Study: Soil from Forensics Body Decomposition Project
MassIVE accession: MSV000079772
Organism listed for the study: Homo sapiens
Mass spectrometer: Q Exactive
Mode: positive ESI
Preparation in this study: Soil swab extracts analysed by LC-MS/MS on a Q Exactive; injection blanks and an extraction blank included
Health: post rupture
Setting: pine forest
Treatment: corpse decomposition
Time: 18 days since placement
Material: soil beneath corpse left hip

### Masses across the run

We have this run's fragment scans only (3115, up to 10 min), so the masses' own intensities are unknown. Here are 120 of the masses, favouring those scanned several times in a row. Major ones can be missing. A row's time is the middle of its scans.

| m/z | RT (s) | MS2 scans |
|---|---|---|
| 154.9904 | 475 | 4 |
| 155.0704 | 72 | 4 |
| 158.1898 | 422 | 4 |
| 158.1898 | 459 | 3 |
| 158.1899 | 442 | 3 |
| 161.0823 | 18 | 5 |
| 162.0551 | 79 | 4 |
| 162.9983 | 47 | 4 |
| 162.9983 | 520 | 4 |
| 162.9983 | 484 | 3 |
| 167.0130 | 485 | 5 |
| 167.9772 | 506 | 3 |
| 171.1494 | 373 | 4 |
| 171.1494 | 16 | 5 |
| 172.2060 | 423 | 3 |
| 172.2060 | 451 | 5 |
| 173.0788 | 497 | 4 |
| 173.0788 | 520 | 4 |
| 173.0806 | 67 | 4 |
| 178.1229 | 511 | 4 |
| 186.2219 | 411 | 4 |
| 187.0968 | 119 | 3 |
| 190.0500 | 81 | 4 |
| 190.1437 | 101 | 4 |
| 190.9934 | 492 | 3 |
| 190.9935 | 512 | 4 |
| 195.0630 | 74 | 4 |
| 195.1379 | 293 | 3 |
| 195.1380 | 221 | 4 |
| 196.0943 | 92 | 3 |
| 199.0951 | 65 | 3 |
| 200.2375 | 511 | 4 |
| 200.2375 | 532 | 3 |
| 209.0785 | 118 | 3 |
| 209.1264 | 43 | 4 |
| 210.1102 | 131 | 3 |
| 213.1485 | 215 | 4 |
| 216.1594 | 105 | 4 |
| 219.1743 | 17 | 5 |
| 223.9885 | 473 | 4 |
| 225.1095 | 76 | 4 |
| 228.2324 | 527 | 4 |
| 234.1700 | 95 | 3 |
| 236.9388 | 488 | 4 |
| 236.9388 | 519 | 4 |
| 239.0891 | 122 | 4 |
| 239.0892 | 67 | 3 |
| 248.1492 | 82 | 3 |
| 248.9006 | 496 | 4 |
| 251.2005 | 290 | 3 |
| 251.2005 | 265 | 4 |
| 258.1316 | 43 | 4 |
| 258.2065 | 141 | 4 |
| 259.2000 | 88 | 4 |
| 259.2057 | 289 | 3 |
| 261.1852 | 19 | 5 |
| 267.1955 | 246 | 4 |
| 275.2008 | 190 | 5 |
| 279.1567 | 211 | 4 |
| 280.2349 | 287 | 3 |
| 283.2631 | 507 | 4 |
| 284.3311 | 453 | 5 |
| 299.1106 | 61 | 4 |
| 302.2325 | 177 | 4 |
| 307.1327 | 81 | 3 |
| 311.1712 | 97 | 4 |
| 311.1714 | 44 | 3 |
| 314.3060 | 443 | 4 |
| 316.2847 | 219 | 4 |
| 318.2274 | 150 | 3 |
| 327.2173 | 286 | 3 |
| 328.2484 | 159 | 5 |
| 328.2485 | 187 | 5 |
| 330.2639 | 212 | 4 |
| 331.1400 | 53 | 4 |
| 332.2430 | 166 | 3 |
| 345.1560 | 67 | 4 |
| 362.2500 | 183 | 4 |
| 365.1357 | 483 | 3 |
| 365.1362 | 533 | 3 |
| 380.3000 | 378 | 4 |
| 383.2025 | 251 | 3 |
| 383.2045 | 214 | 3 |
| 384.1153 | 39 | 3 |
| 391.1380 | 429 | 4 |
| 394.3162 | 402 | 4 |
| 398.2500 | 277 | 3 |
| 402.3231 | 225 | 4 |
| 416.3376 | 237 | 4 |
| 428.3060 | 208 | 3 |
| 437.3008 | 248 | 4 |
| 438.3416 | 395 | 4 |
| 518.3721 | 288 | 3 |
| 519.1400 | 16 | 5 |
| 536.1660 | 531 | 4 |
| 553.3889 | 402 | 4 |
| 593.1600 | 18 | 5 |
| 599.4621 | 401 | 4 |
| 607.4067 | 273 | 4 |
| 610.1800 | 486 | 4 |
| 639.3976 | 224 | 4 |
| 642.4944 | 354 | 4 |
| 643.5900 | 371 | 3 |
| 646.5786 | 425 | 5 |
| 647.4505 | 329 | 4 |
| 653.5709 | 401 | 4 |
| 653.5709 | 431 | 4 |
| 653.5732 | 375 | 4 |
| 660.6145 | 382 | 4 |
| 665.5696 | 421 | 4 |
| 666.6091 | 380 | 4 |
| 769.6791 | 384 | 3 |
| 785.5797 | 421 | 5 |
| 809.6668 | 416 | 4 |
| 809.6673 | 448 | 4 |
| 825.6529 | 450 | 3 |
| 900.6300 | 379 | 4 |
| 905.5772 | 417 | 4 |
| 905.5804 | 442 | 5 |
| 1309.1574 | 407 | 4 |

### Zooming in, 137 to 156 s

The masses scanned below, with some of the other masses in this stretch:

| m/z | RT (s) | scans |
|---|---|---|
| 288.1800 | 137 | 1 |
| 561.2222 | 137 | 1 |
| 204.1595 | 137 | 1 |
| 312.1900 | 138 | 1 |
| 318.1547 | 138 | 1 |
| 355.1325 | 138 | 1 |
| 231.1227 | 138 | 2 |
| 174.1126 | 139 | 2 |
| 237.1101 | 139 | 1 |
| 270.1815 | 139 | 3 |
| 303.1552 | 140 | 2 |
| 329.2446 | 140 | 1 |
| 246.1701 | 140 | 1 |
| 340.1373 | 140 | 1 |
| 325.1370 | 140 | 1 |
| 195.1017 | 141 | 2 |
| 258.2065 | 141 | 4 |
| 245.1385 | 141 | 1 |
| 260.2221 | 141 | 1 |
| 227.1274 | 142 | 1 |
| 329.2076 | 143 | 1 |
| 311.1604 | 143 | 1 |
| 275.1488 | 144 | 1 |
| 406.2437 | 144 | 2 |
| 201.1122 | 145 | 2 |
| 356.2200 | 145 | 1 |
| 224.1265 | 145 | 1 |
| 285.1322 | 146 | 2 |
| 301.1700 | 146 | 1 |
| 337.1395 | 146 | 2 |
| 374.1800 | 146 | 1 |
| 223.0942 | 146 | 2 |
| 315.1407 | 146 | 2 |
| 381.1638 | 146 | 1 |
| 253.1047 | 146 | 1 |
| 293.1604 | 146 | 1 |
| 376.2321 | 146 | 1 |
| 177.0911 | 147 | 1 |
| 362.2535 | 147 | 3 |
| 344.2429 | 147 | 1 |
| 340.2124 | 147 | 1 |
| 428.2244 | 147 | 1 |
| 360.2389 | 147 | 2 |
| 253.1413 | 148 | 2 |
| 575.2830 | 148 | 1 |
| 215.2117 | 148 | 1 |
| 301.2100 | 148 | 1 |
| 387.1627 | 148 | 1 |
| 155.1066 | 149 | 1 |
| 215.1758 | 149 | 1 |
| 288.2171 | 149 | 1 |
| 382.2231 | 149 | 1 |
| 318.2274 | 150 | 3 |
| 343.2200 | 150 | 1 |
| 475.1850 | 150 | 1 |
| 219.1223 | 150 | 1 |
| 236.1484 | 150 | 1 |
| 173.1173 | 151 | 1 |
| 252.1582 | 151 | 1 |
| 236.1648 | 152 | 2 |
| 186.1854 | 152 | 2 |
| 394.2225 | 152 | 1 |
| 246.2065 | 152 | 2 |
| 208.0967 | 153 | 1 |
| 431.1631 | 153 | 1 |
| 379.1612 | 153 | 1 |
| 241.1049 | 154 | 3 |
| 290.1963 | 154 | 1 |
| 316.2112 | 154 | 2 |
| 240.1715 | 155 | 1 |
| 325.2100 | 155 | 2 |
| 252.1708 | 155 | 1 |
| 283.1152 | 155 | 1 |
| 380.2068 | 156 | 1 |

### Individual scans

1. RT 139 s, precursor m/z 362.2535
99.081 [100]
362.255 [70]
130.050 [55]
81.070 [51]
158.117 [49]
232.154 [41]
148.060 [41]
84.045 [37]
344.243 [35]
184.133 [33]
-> Ion formula probably C18H36NO6+. This spectrum alone may not be enough to confirm it. (p = 0.56).
Annotated peaks: m/z 362.255 C18H36NO6+ precursor | m/z 344.243 C18H34NO5+ loss of H2O | m/z 232.154 C11H22NO4+ loss of C7H14O2 | m/z 184.133 C10H18NO2+ loss of C8H18O4 | m/z 158.117 C8H16NO2+ | m/z 99.081 C6H11O+ | m/z 81.070 C6H9+

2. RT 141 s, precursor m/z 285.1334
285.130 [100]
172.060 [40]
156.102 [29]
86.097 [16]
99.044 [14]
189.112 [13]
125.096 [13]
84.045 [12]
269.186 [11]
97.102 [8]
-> Low-mass fragments fit 99.044 C5H7O2+, 97.102 C7H13+, 86.097 C5H12N+, 84.045 C4H6NO+. Possible markers: 86.097 (leucine or isoleucine immonium), 84.045 (glutamate or glutamine fragment).

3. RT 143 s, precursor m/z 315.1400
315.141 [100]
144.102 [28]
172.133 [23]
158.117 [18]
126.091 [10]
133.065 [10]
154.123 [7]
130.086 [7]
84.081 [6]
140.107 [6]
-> Low-mass fragments fit 84.081 C5H10N+. Possible markers: 84.081 (lysine or pipecolate immonium). Formula candidates: C10H23N2O9+, score 0.20.

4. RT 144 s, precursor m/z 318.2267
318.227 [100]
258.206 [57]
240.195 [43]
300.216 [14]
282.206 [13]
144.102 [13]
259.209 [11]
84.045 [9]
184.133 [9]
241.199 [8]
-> Likely formula C16H31NO5 ([M+H]+, ion C16H32NO5+). (p = 0.98).
Annotated peaks: m/z 318.227 C16H32NO5+ precursor | m/z 282.206 C16H28NO3+ loss of 2 H2O | m/z 258.206 C14H28NO3+ loss of C2H4O2 | m/z 240.195 C14H26NO2+ loss of C2H6O3 | m/z 184.133 C10H18NO2+ loss of C6H14O3 | m/z 144.102 C7H14NO2+ loss of C9H18O3 | m/z 84.045 C4H6NO+

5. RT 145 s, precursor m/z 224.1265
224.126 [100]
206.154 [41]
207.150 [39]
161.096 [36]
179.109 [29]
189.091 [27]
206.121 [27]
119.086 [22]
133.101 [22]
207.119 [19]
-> Ion formula probably C10H19NNaO3+. Another ion of the same compound would help confirm this.

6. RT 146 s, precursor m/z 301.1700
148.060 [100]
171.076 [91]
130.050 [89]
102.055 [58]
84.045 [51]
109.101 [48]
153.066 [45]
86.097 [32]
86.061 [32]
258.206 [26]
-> Low-mass fragments fit 109.101 C8H13+, 102.055 C4H8NO2+, 86.097 C5H12N+, 86.061 C4H8NO+, 84.045 C4H6NO+. Possible markers: 86.097 (leucine or isoleucine immonium), 84.045 (glutamate or glutamine fragment).

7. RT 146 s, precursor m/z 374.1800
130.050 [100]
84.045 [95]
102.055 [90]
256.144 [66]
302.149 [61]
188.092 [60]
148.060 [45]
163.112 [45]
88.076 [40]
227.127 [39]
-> Low-mass fragments fit 130.050 C5H8NO3+, 102.055 C4H8NO2+, 88.076 C4H10NO+, 84.045 C4H6NO+. Possible markers: 84.045 (glutamate or glutamine fragment). Formula candidates: C17H28NO8+, score 0.29.

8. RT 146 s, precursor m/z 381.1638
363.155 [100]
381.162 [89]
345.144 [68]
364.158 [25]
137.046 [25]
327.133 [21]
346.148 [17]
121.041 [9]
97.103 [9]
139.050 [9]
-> Precursor loses H2O to 363.155, 2 H2O to 345.144, 3 H2O to 327.133. Low-mass fragments fit 139.050 C6H7N2O2+, 137.046 C5H5N4O+.

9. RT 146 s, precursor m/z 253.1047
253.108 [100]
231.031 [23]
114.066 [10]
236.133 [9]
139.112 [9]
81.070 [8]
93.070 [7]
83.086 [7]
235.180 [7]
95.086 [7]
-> Low-mass fragments fit 139.112 C9H15O+, 114.066 C4H8N3O+, 95.086 C7H11+, 93.070 C7H9+, 83.086 C6H11+, 81.070 C6H9+.

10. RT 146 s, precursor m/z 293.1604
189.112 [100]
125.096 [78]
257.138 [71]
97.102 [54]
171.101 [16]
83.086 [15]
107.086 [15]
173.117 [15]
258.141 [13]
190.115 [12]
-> Level 3: related to MG 9:1;O2, with +CH2O (+30.0106 Da). Formula C13H24O7, [M+H]+. The link is tentative.
Annotated peaks: m/z 257.138 C13H21O5+ loss of 2 H2O | m/z 189.112 C9H17O4+ loss of C4H8O3 | m/z 173.117 C9H17O3+ loss of C4H8O4 | m/z 171.101 C9H15O3+ loss of C4H10O4 | m/z 107.086 C8H11+ | m/z 97.102 C7H13+ loss of C6H12O7 | m/z 83.086 C6H11+

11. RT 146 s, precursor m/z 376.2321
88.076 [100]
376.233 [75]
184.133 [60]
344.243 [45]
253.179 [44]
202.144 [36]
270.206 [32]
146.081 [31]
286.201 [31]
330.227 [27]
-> Ion formula probably C18H34NO7+. This scan alone may not settle the call. (p = 0.69).
Annotated peaks: m/z 376.233 C18H34NO7+ precursor | m/z 330.227 C17H32NO5+ loss of CH2O2 | m/z 286.201 C15H28NO4+ loss of C3H6O3 | m/z 270.206 C15H28NO3+ loss of C3H6O4 | m/z 253.179 C15H25O3+ loss of C3H9NO4 | m/z 202.144 C10H20NO3+ loss of C8H14O4 | m/z 184.133 C10H18NO2+ loss of C8H16O5 | m/z 146.081 C6H12NO3+ | m/z 88.076 C4H10NO+

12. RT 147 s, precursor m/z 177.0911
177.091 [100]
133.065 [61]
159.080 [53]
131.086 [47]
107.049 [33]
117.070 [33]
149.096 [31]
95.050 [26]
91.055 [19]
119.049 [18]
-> The ion is C11H13O2+. (p = 1.00).
Annotated peaks: m/z 177.091 C11H13O2+ precursor | m/z 159.080 C11H11O+ loss of H2O | m/z 149.096 C10H13O+ loss of CO | m/z 133.065 C9H9O+ loss of C2H4O | m/z 131.086 C10H11+ loss of CH2O2 | m/z 119.049 C8H7O+ loss of C3H6O | m/z 117.070 C9H9+ loss of C2H4O2 | m/z 107.049 C7H7O+ loss of C4H6O | m/z 95.050 C6H7O+ loss of C5H6O | m/z 91.055 C7H7+ loss of C4H6O2

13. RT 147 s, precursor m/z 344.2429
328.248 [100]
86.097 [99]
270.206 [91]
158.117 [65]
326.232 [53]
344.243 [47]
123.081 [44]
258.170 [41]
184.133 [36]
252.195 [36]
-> Ion formula probably C18H34NO5+. (p = 0.63).
Annotated peaks: m/z 344.243 C18H34NO5+ precursor | m/z 326.232 C18H32NO4+ loss of H2O | m/z 270.206 C15H28NO3+ loss of C3H6O2 | m/z 258.170 C13H24NO4+ loss of C5H10O | m/z 252.195 C15H26NO2+ loss of C3H8O3 | m/z 184.133 C10H18NO2+ loss of C8H16O3 | m/z 158.117 C8H16NO2+ loss of C10H18O3 | m/z 123.081 C8H11O+ | m/z 86.097 C5H12N+

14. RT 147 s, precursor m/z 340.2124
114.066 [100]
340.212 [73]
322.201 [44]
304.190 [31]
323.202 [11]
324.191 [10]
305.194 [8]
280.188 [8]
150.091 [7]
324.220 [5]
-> Ion formula probably C18H30NO5+. Another ion of the same compound would help confirm this.

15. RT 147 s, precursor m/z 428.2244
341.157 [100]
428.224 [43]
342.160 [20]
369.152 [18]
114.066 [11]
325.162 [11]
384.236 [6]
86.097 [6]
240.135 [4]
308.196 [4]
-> Likely formula C19H35NO8 ([M+Na]+, ion C19H35NNaO8+). Another ion of the same compound would help confirm this. (p = 0.90).
Annotated peaks: m/z 428.224 C19H35NNaO8+ precursor | m/z 384.236 C18H35NNaO6+ loss of CO2 | m/z 369.152 C16H26NaO8+ loss of C3H9N | m/z 341.157 C15H26NaO7+ loss of C4H9NO | m/z 325.162 C15H26NaO6+ loss of C4H9NO2 | m/z 86.097 C5H12N+

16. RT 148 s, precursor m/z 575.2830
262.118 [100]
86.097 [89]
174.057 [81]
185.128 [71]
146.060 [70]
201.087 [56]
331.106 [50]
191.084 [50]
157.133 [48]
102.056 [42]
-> Low-mass fragments fit 86.097 C5H12N+. Possible markers: 86.097 (leucine or isoleucine immonium).

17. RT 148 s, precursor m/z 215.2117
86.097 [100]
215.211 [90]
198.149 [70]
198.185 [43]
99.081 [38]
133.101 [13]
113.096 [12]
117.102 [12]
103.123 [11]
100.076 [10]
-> Ion formula probably C12H27N2O+. This spectrum alone may not be enough to confirm it. (p = 0.81).
Annotated peaks: m/z 215.211 C12H27N2O+ precursor | m/z 198.185 C12H24NO+ loss of NH3 | m/z 117.102 C5H13N2O+ loss of C7H14 | m/z 113.096 C7H13O+ loss of C5H14N2 | m/z 103.123 C5H15N2+ loss of C7H12O | m/z 100.076 C5H10NO+ loss of C7H17N | m/z 99.081 C6H11O+ loss of C6H16N2 | m/z 86.097 C5H12N+ loss of C7H15NO

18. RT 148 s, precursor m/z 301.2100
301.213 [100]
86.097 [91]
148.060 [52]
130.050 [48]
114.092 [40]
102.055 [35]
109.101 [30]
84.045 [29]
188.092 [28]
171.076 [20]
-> Low-mass fragments fit 86.097 C5H12N+, 84.045 C4H6NO+. Possible markers: 86.097 (leucine or isoleucine immonium), 84.045 (glutamate or glutamine fragment).

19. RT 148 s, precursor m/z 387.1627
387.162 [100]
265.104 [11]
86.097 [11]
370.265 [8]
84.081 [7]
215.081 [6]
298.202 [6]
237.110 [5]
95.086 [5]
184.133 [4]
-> Low-mass fragments fit 95.086 C7H11+, 86.097 C5H12N+, 84.081 C5H10N+. Possible markers: 86.097 (leucine or isoleucine immonium), 84.081 (lysine or pipecolate immonium).

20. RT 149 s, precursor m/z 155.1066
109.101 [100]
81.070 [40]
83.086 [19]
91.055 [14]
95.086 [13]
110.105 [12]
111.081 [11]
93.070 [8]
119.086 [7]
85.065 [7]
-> The ion is C9H15O2+. Possibly formed in the source. (p = 1.00).
Annotated peaks: m/z 119.086 C9H11+ loss of 2 H2O | m/z 111.081 C7H11O+ loss of C2H4O | m/z 109.101 C8H13+ loss of CH2O2 | m/z 95.086 C7H11+ loss of C2H4O2 | m/z 93.070 C7H9+ loss of C2H6O2 | m/z 91.055 C7H7+ | m/z 85.065 C5H9O+ loss of C4H6O | m/z 83.086 C6H11+ loss of C3H4O2 | m/z 81.070 C6H9+ loss of C3H6O2

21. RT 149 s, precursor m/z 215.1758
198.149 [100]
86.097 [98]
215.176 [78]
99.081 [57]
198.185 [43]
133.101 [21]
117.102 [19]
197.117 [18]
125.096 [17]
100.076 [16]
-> Ion formula probably C11H23N2O2+. (p = 0.70).
Annotated peaks: m/z 215.176 C11H23N2O2+ precursor | m/z 198.149 C11H20NO2+ loss of NH3 | m/z 117.102 C5H13N2O+ loss of C6H10O | m/z 100.076 C5H10NO+ loss of C6H13NO | m/z 99.081 C6H11O+ loss of C5H12N2O | m/z 86.097 C5H12N+ loss of C6H11NO2

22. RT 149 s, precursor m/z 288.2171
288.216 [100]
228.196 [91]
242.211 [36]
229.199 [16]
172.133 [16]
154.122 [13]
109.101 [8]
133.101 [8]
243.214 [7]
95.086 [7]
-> The ion is C15H30NO4+. (p = 1.00).
Annotated peaks: m/z 288.216 C15H30NO4+ precursor | m/z 242.211 C14H28NO2+ loss of CH2O2 | m/z 228.196 C13H26NO2+ loss of C2H4O2 | m/z 172.133 C9H18NO2+ loss of C6H12O2 | m/z 154.122 C9H16NO+ loss of C6H14O3 | m/z 109.101 C8H13+ loss of C7H17NO4 | m/z 95.086 C7H11+ loss of C8H19NO4

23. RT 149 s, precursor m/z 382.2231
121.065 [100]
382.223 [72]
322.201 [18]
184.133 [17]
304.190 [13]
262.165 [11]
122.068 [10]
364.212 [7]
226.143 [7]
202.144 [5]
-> Ion formula probably C20H32NO6+. (p = 0.65).
Annotated peaks: m/z 382.223 C20H32NO6+ precursor | m/z 364.212 C20H30NO5+ loss of H2O | m/z 322.201 C18H28NO4+ loss of C2H4O2 | m/z 304.190 C18H26NO3+ loss of C2H6O3 | m/z 262.165 C12H24NO5+ loss of C8H8O | m/z 226.143 C12H20NO3+ loss of C8H12O3 | m/z 202.144 C10H20NO3+ loss of C10H12O3 | m/z 184.133 C10H18NO2+ loss of C10H14O4 | m/z 121.065 C8H9O+

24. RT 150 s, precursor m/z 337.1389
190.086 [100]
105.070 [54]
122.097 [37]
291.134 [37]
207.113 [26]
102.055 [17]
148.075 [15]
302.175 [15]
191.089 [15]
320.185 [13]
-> Likely formula C16H20N2O6 ([M+H]+, ion C16H21N2O6+). (p = 1.00).
Annotated peaks: m/z 291.134 C15H19N2O4+ loss of CH2O2 | m/z 207.113 C11H15N2O2+ loss of C5H6O4 | m/z 190.086 C11H12NO2+ loss of C5H9NO4 | m/z 148.075 C9H10NO+ loss of C7H11NO5 | m/z 122.097 C8H12N+ | m/z 105.070 C8H9+ | m/z 102.055 C4H8NO2+
Ranked candidates for C16H20N2O6 [M+H]+: O=C(O)CCC(NC(=O)CC(=O)NCCc1ccccc1)C(=O)O (in silico), p=0.19 | other, p=0.81

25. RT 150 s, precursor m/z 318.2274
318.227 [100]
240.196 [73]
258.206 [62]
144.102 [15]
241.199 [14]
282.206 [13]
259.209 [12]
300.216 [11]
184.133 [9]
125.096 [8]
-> Likely formula C16H31NO5 ([M+H]+, ion C16H32NO5+). (p = 0.99).
Annotated peaks: m/z 318.227 C16H32NO5+ precursor | m/z 300.216 C16H30NO4+ loss of H2O | m/z 282.206 C16H28NO3+ loss of 2 H2O | m/z 258.206 C14H28NO3+ loss of C2H4O2 | m/z 240.196 C14H26NO2+ loss of C2H6O3 | m/z 184.133 C10H18NO2+ loss of C6H14O3 | m/z 144.102 C7H14NO2+ loss of C9H18O3

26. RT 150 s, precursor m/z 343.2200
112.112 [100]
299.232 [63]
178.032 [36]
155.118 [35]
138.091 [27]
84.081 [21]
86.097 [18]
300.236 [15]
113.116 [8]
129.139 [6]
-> Ion formula probably C17H31N2O5+. (p = 0.78).
Annotated peaks: m/z 299.232 C16H31N2O3+ loss of CO2 | m/z 155.118 C8H15N2O+ loss of C9H16O4 | m/z 138.091 C8H12NO+ | m/z 129.139 C7H17N2+ | m/z 112.112 C7H14N+ | m/z 86.097 C5H12N+ | m/z 84.081 C5H10N+

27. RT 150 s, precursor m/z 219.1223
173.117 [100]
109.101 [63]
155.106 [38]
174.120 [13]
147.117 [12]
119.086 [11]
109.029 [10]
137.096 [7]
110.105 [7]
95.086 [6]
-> Likely formula C10H18O5 ([M+H]+, ion C10H19O5+). (p = 0.96).
Annotated peaks: m/z 173.117 C9H17O3+ loss of CH2O2 | m/z 155.106 C9H15O2+ loss of CH2O2 + H2O | m/z 137.096 C9H13O+ | m/z 119.086 C9H11+ | m/z 109.101 C8H13+ loss of C2H6O5 | m/z 109.029 C6H5O2+ | m/z 95.086 C7H11+ loss of C3H8O5
Ranked candidates for C10H18O5 [M+H]+: 2-Hydroxydecanedioic acid, O=C(O)CCCCCCCC(O)C(=O)O, p=0.44 | other, p=0.56

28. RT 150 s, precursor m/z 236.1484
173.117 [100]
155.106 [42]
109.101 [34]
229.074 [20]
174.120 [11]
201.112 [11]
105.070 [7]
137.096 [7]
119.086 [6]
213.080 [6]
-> Comes out with scan 27, and together they fit one molecule, C10H18O5, as [M+H]+ there and [M+NH4]+ here. So this ion is probably C10H22NO5+.
Annotated peaks: m/z 201.112 C10H17O4+ loss of H2O + NH3 | m/z 173.117 C9H17O3+ loss of CH5NO2 | m/z 155.106 C9H15O2+ | m/z 137.096 C9H13O+ | m/z 119.086 C9H11+ | m/z 109.101 C8H13+ | m/z 105.070 C8H9+
Ranked candidates for C10H18O5 [M+NH4]+: 2-Hydroxydecanedioic acid, O=C(O)CCCCCCCC(O)C(=O)O, p=0.24 | other, p=0.76

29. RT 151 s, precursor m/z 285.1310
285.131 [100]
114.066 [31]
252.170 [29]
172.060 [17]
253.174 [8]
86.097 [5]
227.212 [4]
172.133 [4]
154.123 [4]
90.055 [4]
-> Low-mass fragments fit 114.066 C4H8N3O+, 90.055 C3H8NO2+, 86.097 C5H12N+. Possible markers: 86.097 (leucine or isoleucine immonium).

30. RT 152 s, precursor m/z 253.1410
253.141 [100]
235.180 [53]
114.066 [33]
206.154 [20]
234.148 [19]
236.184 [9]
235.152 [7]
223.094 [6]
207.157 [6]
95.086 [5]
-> Ion formula probably C12H22NaO4+. This spectrum alone may not be enough to confirm it.

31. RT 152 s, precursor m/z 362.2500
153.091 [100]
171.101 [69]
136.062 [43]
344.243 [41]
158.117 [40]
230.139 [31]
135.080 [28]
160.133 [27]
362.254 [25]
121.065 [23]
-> Low-mass fragments fit 136.062 C5H6N5+, 135.080 C9H11O+, 121.065 C8H9O+. Possible markers: 136.062 (protonated adenine). Formula candidates: C14H32N7O4+, score 0.16.

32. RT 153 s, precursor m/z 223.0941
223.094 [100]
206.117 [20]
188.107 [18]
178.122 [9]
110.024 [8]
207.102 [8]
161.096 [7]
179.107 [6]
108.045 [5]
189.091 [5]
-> No annotation.

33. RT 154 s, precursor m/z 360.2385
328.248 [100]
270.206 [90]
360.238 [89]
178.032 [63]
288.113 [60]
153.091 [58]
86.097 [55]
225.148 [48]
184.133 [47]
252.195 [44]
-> Ion formula probably C18H34NO6+. This scan alone may not settle the call. (p = 0.67).
Annotated peaks: m/z 360.238 C18H34NO6+ precursor | m/z 270.206 C15H28NO3+ loss of C3H6O3 | m/z 252.195 C15H26NO2+ loss of C3H8O4 | m/z 225.148 C13H21O3+ loss of C5H13NO3 | m/z 184.133 C10H18NO2+ loss of C8H16O4 | m/z 153.091 C9H13O2+ | m/z 86.097 C5H12N+

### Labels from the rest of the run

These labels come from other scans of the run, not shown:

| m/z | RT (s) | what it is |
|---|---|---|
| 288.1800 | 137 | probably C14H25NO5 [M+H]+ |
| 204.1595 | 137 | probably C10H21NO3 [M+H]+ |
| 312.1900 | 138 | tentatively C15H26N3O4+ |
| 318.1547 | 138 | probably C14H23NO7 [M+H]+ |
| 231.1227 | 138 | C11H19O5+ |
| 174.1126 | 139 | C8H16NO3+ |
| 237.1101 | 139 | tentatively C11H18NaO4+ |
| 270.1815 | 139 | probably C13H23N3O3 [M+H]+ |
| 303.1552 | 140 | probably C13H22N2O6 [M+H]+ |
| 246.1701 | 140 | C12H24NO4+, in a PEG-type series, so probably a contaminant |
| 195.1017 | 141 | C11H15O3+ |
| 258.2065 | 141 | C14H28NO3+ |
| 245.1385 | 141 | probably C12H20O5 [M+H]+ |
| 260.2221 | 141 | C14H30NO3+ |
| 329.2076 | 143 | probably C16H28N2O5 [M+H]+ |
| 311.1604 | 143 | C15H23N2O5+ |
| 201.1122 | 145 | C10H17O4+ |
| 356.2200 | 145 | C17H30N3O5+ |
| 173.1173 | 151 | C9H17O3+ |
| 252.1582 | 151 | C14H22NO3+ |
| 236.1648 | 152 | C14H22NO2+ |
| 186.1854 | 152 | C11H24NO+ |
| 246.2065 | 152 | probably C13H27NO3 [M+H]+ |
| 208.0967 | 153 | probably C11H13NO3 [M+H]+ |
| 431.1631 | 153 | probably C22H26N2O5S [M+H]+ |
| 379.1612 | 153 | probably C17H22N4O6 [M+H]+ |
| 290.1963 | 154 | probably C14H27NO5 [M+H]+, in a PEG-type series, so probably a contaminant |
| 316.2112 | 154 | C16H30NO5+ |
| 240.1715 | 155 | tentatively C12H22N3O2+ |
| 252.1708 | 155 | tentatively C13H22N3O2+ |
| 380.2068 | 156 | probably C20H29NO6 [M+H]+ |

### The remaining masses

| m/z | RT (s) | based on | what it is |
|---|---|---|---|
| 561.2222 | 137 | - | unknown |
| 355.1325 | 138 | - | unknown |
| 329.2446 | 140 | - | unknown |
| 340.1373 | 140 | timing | probably [M+Na]+ of the molecule that gives 318.1547 (C14H23NO7) |
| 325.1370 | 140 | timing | probably [M+Na]+ of the molecule that gives 303.1552 (C13H22N2O6) |
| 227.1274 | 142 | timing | probably [M+H-H2O]+ of the molecule that gives 245.1385 (C12H20O5) |
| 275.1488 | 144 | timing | probably [M+H-H2O]+ of the molecule that gives 293.1604 (C13H24O7) |
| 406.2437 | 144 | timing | probably [M+H]+ of the molecule that gives 428.2244 (C19H35NO8) |
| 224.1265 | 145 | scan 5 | tentatively C10H19NNaO3+ |
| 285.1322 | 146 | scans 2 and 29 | unknown |
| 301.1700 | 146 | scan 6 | unknown |
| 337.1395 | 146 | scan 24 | probably C16H20N2O6 [M+H]+ |
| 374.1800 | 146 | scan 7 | unknown |
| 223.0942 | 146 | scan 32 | unknown |
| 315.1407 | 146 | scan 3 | unknown |
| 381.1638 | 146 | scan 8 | unknown |
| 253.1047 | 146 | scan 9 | unknown |
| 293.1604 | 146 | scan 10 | probably C13H24O7 [M+H]+ |
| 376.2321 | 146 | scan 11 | tentatively C18H34NO7+ |
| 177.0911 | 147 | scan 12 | C11H13O2+ |
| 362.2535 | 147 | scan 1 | tentatively C18H36NO6+ |
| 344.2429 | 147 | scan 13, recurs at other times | tentatively C18H34NO5+ (perhaps background, or a peak's tail) |
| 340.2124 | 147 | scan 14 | tentatively C18H30NO5+ |
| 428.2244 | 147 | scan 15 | probably C19H35NO8 [M+Na]+ |
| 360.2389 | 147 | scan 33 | tentatively C18H34NO6+ |
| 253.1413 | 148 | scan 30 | tentatively C12H22NaO4+ |
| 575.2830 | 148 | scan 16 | unknown |
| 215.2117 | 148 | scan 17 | tentatively C12H27N2O+ |
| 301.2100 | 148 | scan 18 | unknown |
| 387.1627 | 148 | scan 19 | unknown |
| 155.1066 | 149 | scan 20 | C9H15O2+ |
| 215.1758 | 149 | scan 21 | tentatively C11H23N2O2+ |
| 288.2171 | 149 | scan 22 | C15H30NO4+ |
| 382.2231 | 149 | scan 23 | tentatively C20H32NO6+ |
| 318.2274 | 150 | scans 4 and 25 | probably C16H31NO5 [M+H]+ |
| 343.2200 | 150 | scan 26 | tentatively C17H31N2O5+ |
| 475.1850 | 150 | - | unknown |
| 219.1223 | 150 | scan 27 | probably C10H18O5 [M+H]+ |
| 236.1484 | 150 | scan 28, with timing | probably [M+NH4]+ of the molecule that gives 219.1223 (C10H18O5) |
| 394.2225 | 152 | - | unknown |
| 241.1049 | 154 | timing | probably [M+Na]+ of the molecule that gives 219.1223 (C10H18O5) |
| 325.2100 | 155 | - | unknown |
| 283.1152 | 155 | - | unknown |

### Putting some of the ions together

- At 138 s, 2 masses probably come from one molecule, C14H23NO7: 318.1547 [M+H]+ and 340.1373 [M+Na]+.
- At 140 s, 2 masses probably come from one molecule, C13H22N2O6: 303.1552 [M+H]+ and 325.1370 [M+Na]+.
- At 141 s, 2 masses probably come from one molecule, C12H20O5: 245.1385 [M+H]+ and 227.1274 [M+H-H2O]+.
- At 146 s, 2 masses probably come from one molecule, C13H24O7: 293.1604 [M+H]+ and 275.1488 [M+H-H2O]+.
- At 147 s, 2 masses probably come from one molecule, C19H35NO8: 428.2244 [M+Na]+ and 406.2437 [M+H]+.
- At 150 s, 3 masses probably come from one molecule, C10H18O5: 219.1223 [M+H]+, 241.1049 [M+Na]+ and 236.1484 [M+NH4]+.